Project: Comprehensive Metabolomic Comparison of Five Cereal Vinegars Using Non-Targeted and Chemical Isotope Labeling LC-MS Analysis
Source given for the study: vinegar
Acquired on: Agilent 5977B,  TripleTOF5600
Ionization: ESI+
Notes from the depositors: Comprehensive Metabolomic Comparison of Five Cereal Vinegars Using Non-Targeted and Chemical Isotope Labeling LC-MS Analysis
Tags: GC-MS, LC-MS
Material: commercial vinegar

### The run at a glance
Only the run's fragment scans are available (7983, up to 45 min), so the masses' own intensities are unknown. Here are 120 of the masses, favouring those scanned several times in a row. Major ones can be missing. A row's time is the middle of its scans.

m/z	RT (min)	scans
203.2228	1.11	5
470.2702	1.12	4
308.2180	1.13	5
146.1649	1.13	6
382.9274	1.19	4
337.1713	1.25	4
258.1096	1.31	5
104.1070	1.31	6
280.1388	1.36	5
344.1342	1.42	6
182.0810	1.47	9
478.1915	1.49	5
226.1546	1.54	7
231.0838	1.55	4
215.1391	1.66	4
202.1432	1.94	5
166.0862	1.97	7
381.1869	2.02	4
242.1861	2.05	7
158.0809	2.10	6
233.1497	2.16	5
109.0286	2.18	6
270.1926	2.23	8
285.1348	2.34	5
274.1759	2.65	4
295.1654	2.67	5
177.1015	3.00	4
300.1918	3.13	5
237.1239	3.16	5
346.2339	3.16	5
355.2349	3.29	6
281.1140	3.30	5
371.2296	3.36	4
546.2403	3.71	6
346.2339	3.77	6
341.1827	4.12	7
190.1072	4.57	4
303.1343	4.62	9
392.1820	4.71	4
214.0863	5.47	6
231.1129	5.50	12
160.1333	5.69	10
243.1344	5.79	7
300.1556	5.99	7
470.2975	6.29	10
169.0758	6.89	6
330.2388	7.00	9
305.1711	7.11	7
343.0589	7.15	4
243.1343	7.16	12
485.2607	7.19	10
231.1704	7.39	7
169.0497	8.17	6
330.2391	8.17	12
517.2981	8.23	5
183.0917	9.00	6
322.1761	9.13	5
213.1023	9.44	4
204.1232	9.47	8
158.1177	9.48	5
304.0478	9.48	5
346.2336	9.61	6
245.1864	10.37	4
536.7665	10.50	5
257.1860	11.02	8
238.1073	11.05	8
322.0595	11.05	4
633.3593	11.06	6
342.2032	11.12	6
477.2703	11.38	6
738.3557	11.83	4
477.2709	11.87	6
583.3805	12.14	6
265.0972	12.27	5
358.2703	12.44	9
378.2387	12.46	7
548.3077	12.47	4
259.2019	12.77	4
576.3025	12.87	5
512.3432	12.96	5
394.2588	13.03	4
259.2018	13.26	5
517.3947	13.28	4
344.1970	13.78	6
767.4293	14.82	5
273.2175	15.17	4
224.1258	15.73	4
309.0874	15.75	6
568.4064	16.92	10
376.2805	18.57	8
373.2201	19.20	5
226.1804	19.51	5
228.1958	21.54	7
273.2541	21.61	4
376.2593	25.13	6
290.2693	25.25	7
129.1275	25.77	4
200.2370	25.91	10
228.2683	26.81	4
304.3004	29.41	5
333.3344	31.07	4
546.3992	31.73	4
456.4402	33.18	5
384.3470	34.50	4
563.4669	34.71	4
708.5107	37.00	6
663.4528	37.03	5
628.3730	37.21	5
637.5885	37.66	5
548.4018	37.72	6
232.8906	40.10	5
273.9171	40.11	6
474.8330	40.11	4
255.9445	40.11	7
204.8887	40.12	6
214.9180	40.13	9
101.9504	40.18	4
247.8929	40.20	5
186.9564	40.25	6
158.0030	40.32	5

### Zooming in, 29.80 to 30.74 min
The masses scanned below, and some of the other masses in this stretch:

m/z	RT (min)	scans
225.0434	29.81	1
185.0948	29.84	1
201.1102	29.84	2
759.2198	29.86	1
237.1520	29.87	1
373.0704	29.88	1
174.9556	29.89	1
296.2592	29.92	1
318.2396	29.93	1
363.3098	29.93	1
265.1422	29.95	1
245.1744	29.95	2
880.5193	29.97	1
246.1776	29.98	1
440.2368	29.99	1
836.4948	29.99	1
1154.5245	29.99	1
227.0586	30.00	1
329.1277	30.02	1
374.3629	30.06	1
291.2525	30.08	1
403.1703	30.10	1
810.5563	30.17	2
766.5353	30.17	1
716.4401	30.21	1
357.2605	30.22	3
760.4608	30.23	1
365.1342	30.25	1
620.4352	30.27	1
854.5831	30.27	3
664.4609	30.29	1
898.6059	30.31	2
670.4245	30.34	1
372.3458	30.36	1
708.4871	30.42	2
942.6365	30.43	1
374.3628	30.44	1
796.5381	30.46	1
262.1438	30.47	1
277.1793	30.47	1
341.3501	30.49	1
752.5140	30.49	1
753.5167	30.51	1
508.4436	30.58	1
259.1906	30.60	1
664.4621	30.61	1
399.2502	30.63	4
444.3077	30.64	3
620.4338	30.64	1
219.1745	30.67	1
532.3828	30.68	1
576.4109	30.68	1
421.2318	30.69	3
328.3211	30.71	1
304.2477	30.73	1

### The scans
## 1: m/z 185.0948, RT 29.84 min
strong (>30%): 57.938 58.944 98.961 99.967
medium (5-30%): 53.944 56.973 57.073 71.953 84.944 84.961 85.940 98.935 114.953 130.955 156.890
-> Reads as inorganic or metal-containing ion. Confidence 0.80.

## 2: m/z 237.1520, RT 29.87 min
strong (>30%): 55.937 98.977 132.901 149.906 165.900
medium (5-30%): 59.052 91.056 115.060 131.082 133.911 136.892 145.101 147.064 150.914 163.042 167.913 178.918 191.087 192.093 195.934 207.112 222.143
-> No formula scored well. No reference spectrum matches.

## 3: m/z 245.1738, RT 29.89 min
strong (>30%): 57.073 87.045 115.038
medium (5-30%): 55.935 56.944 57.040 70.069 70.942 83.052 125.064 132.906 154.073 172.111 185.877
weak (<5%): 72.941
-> Best ion formula, uncertain: C13H25O4+. This scan alone may not settle the call.

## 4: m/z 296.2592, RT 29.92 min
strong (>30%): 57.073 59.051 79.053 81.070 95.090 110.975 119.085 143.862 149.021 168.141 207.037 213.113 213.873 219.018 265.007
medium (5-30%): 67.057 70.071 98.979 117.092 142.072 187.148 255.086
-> Best ion formula, uncertain: C18H34NO2+. Much of the strong signal is not assigned to this ion.

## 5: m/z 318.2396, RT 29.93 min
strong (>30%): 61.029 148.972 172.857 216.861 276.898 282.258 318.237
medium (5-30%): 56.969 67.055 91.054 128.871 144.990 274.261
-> By mass alone: 67.055 C5H7+, 61.029 C2H5O2+. No formula scored well. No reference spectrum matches.

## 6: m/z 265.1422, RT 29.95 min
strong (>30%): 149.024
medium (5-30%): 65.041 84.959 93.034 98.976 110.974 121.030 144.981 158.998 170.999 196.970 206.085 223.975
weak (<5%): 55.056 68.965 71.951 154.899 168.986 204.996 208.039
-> Best ion formula, uncertain: C15H21O4+. Confidence 0.65. Likely class: Benzene and substituted derivatives.
Peak formulas, by exact mass: 93.034 C6H5O+; 149.024 C8H5O3+
Candidates for C15H20O4 [M+H]+, with the chance of each: 0.29 2-heptoxycarbonylbenzoic acid, CCCCCCCOC(=O)c1ccccc1C(=O)O; 0.06 2-(2-methylhexoxycarbonyl)benzoic acid, CCCCC(C)COC(=O)c1ccccc1C(=O)O; 0.03 1-O-ethyl 2-O-pentyl benzene-1,2-dicarboxylate, CCCCCOC(=O)c1ccccc1C(=O)OCC; 0.62 other

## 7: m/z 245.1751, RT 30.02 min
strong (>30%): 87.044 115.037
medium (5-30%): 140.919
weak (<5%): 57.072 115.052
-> C13H25O4+; most likely C13H24O4 as [M+H]+. No structure assigned. This scan alone may not settle the call. Confidence 0.91.
Peak formulas, by exact mass: 87.044 C4H7O2+
Candidates for C13H24O4 [M+H]+, with the chance of each: 0.12 bis(2-methylpropyl) pentanedioate, CC(C)COC(=O)CCCC(=O)OCC(C)C; 0.10 dibutyl pentanedioate, CCCCOC(=O)CCCC(=O)OCCCC; 0.78 other

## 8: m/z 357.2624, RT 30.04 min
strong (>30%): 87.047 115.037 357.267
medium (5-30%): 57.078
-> Best ion formula, uncertain: C20H37O5+.

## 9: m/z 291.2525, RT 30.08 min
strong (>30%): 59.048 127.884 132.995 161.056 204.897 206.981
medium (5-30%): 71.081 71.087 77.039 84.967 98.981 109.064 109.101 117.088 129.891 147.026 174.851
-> By mass alone: 77.039 C6H5+. No formula scored well. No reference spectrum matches.

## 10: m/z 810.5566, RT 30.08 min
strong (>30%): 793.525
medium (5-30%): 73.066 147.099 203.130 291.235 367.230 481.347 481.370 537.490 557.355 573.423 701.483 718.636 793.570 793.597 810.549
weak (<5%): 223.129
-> C41H80NO14+; most likely C41H76O14 as [M+NH4]+. No structure assigned.

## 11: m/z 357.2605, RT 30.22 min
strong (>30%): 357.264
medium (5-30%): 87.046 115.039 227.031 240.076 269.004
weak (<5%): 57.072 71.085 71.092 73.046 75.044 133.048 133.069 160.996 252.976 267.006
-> By mass alone: 115.039 C5H7O3+, 71.085 C5H11+. No formula scored well. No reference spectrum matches.

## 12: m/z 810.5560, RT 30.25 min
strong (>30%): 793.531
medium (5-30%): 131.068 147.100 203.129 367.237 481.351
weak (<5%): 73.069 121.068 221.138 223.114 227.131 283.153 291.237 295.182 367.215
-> C41H80NO14+; most likely C41H76O14 as [M+NH4]+. No structure assigned. Confidence 0.75.
Peak formulas, by exact mass: 203.129 C10H19O4+; 367.237 C20H33NO5+•; 793.531 C41H77O14+ (loss of NH3)

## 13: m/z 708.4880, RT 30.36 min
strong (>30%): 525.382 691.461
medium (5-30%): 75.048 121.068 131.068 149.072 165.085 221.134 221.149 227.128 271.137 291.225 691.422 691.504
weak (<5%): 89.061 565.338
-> Composition C36H70NO12+; not identified further. This scan alone may not settle the call.

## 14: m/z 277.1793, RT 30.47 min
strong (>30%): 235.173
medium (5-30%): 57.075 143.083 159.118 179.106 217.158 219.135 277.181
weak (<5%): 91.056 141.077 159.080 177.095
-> Composition C17H25O3+; not identified further. This scan alone may not settle the call. Much of the strong signal is not assigned to this ion.

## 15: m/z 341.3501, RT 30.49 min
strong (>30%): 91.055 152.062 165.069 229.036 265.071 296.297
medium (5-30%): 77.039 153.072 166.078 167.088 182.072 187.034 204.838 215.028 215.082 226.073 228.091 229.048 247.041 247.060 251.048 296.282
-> By mass alone: 91.055 C7H7+, 77.039 C6H5+. Commonly read as 91.055 (benzyl or tropylium), though other structures fit. No formula scored well. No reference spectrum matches.

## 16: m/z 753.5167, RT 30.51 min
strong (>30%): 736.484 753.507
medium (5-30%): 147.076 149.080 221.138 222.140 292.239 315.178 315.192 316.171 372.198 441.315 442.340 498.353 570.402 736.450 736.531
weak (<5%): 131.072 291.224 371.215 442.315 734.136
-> Best ion formula, uncertain: C38H74NO13+. What was isolated is the M+1 isotope of that ion. Confidence 0.80.

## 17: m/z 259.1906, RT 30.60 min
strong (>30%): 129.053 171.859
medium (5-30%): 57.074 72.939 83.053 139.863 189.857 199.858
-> Best ion formula, uncertain: C14H27O4+. Much of the strong signal is not assigned to this ion.

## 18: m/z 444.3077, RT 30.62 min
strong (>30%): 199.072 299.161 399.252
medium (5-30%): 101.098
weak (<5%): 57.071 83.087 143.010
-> C20H47NO7P+; most likely C20H43O7P as [M+NH4]+. No structure assigned. Confidence 0.86.
Peak formulas, by exact mass: 143.010 C2H8O5P+; 199.072 C6H16O5P+; 299.161 C12H28O6P+; 399.252 C18H40O7P+ (loss of C2H7N)

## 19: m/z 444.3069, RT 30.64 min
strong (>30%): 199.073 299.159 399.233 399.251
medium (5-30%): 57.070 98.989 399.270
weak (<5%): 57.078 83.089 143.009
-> Best ion formula, uncertain: C20H47NO7P+. This scan alone may not settle the call.

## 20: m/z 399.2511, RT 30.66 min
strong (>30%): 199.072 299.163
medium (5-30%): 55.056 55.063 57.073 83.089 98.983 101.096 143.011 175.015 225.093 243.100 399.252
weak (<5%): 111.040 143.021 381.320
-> Level 2: Tri(butoxyethyl)phosphate | C18H39O7P | [M+H]+ | CCCCOCCOP(=O)(OCCOCCCC)OCCOCCCC. Compound class: Organic phosphoric acids and derivatives.
Peak formulas, by exact mass: 98.983 H4O4P+; 101.096 C6H13O+; 143.011 C2H8O5P+; 199.072 C6H16O5P+; 243.100 C8H20O6P+; 299.163 C12H28O6P+; 399.252 precursor

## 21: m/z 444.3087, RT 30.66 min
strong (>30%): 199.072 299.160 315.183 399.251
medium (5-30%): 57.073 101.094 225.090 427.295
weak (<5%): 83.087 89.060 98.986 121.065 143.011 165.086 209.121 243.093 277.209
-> Best ion formula, uncertain: C20H47NO7P+. This scan alone may not settle the call. Confidence 0.81.
Peak formulas, by exact mass: 89.060 C4H9O2+; 121.065 C8H9O+; 143.011 C2H8O5P+; 199.072 C6H16O5P+; 299.160 C12H28O6P+; 399.251 C18H40O7P+ (loss of C2H7N)

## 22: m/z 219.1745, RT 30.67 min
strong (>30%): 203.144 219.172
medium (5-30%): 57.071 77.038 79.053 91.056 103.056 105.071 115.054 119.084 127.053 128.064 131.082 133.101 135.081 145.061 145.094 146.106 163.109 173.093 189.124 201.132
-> By mass alone: 133.101 C10H13+, 103.056 C8H7+. No formula scored well. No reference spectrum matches.

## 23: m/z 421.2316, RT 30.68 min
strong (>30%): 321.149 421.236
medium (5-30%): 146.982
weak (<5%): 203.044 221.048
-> Comes out with scan 20, and together they fit one molecule, C18H39O7P, as [M+H]+ there and [M+Na]+ here. Likely Tri(butoxyethyl)phosphate, CCCCOCCOP(=O)(OCCOCCCC)OCCOCCCC (C18H39O7P, [M+Na]+).

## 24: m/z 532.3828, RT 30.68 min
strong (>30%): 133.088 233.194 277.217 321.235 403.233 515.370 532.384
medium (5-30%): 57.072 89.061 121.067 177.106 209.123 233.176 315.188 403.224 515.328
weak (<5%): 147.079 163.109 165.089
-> Composition C28H54NO8+; not identified further. This scan alone may not settle the call.

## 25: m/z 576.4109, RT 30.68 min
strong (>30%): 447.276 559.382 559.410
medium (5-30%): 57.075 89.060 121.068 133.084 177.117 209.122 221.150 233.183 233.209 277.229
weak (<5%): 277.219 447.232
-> Composition C30H58NO9+; not identified further. Confidence 0.97. Likely class: Benzene and substituted derivatives. This scan alone may not settle the call.
Peak formulas, by exact mass: 89.060 C4H9O2+; 209.122 C15H15N+•; 559.382 C30H55O9+ (loss of NH3)

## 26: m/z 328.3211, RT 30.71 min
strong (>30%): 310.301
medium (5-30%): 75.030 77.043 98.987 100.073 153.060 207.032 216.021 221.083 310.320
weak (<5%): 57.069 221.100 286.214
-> Best ion formula, uncertain: C20H42NO2+. Much of the strong signal is not assigned to this ion.

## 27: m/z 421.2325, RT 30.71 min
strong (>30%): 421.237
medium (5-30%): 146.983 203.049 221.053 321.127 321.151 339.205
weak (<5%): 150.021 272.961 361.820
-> Elutes with scan 20, and together they fit one molecule, C18H39O7P, as [M+H]+ there and [M+Na]+ here. That would make the ion C18H39NaO7P+.

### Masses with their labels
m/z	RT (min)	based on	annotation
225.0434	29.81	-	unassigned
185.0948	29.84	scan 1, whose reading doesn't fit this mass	unassigned
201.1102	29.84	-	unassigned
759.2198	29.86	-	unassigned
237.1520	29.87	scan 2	unassigned
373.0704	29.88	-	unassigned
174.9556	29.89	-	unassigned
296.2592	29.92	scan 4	tentatively C18H34NO2+ (the spectrum may be mixed)
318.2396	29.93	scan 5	unassigned
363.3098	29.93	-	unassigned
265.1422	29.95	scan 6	tentatively C15H21O4+
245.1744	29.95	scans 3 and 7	probably C13H24O4 [M+H]+
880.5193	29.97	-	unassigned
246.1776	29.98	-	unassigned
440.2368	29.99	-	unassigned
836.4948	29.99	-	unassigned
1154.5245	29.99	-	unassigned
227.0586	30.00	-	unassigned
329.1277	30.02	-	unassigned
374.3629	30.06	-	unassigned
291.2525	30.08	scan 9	unassigned
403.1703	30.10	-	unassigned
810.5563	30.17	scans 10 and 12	probably C41H76O14 [M+NH4]+
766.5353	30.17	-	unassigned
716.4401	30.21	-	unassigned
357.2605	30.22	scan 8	tentatively C20H37O5+
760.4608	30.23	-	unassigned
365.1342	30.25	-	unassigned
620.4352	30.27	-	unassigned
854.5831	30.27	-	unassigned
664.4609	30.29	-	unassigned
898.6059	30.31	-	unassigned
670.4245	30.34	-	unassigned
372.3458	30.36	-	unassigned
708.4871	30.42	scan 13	probably C36H70NO12+
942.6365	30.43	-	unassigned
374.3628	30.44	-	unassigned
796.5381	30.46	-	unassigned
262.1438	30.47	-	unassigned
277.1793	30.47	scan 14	probably C17H25O3+ (the spectrum may be mixed)
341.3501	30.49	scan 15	unassigned
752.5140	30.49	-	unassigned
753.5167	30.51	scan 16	perhaps an isotope peak of C38H74NO13+
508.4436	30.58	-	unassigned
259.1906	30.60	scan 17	tentatively C14H27O4+ (the spectrum may be mixed)
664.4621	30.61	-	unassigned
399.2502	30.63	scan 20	putatively Tri(butoxyethyl)phosphate, C18H39O7P [M+H]+, usually a lab contaminant
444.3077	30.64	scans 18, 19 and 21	probably C20H43O7P [M+NH4]+
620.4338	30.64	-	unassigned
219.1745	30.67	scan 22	unassigned
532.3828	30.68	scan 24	probably C28H54NO8+
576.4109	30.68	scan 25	probably C30H58NO9+
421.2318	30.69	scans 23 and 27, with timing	probably [M+Na]+ of the molecule that gives 399.2502 (putatively Tri(butoxyethyl)phosphate), usually a lab contaminant
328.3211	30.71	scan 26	tentatively C20H42NO2+ (the spectrum may be mixed)
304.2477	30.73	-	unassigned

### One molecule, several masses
- At 30.63 min, 2 masses probably come from one molecule, putatively Tri(butoxyethyl)phosphate (C18H39O7P), usually a lab contaminant: 399.2502 [M+H]+ and 421.2318 [M+Na]+.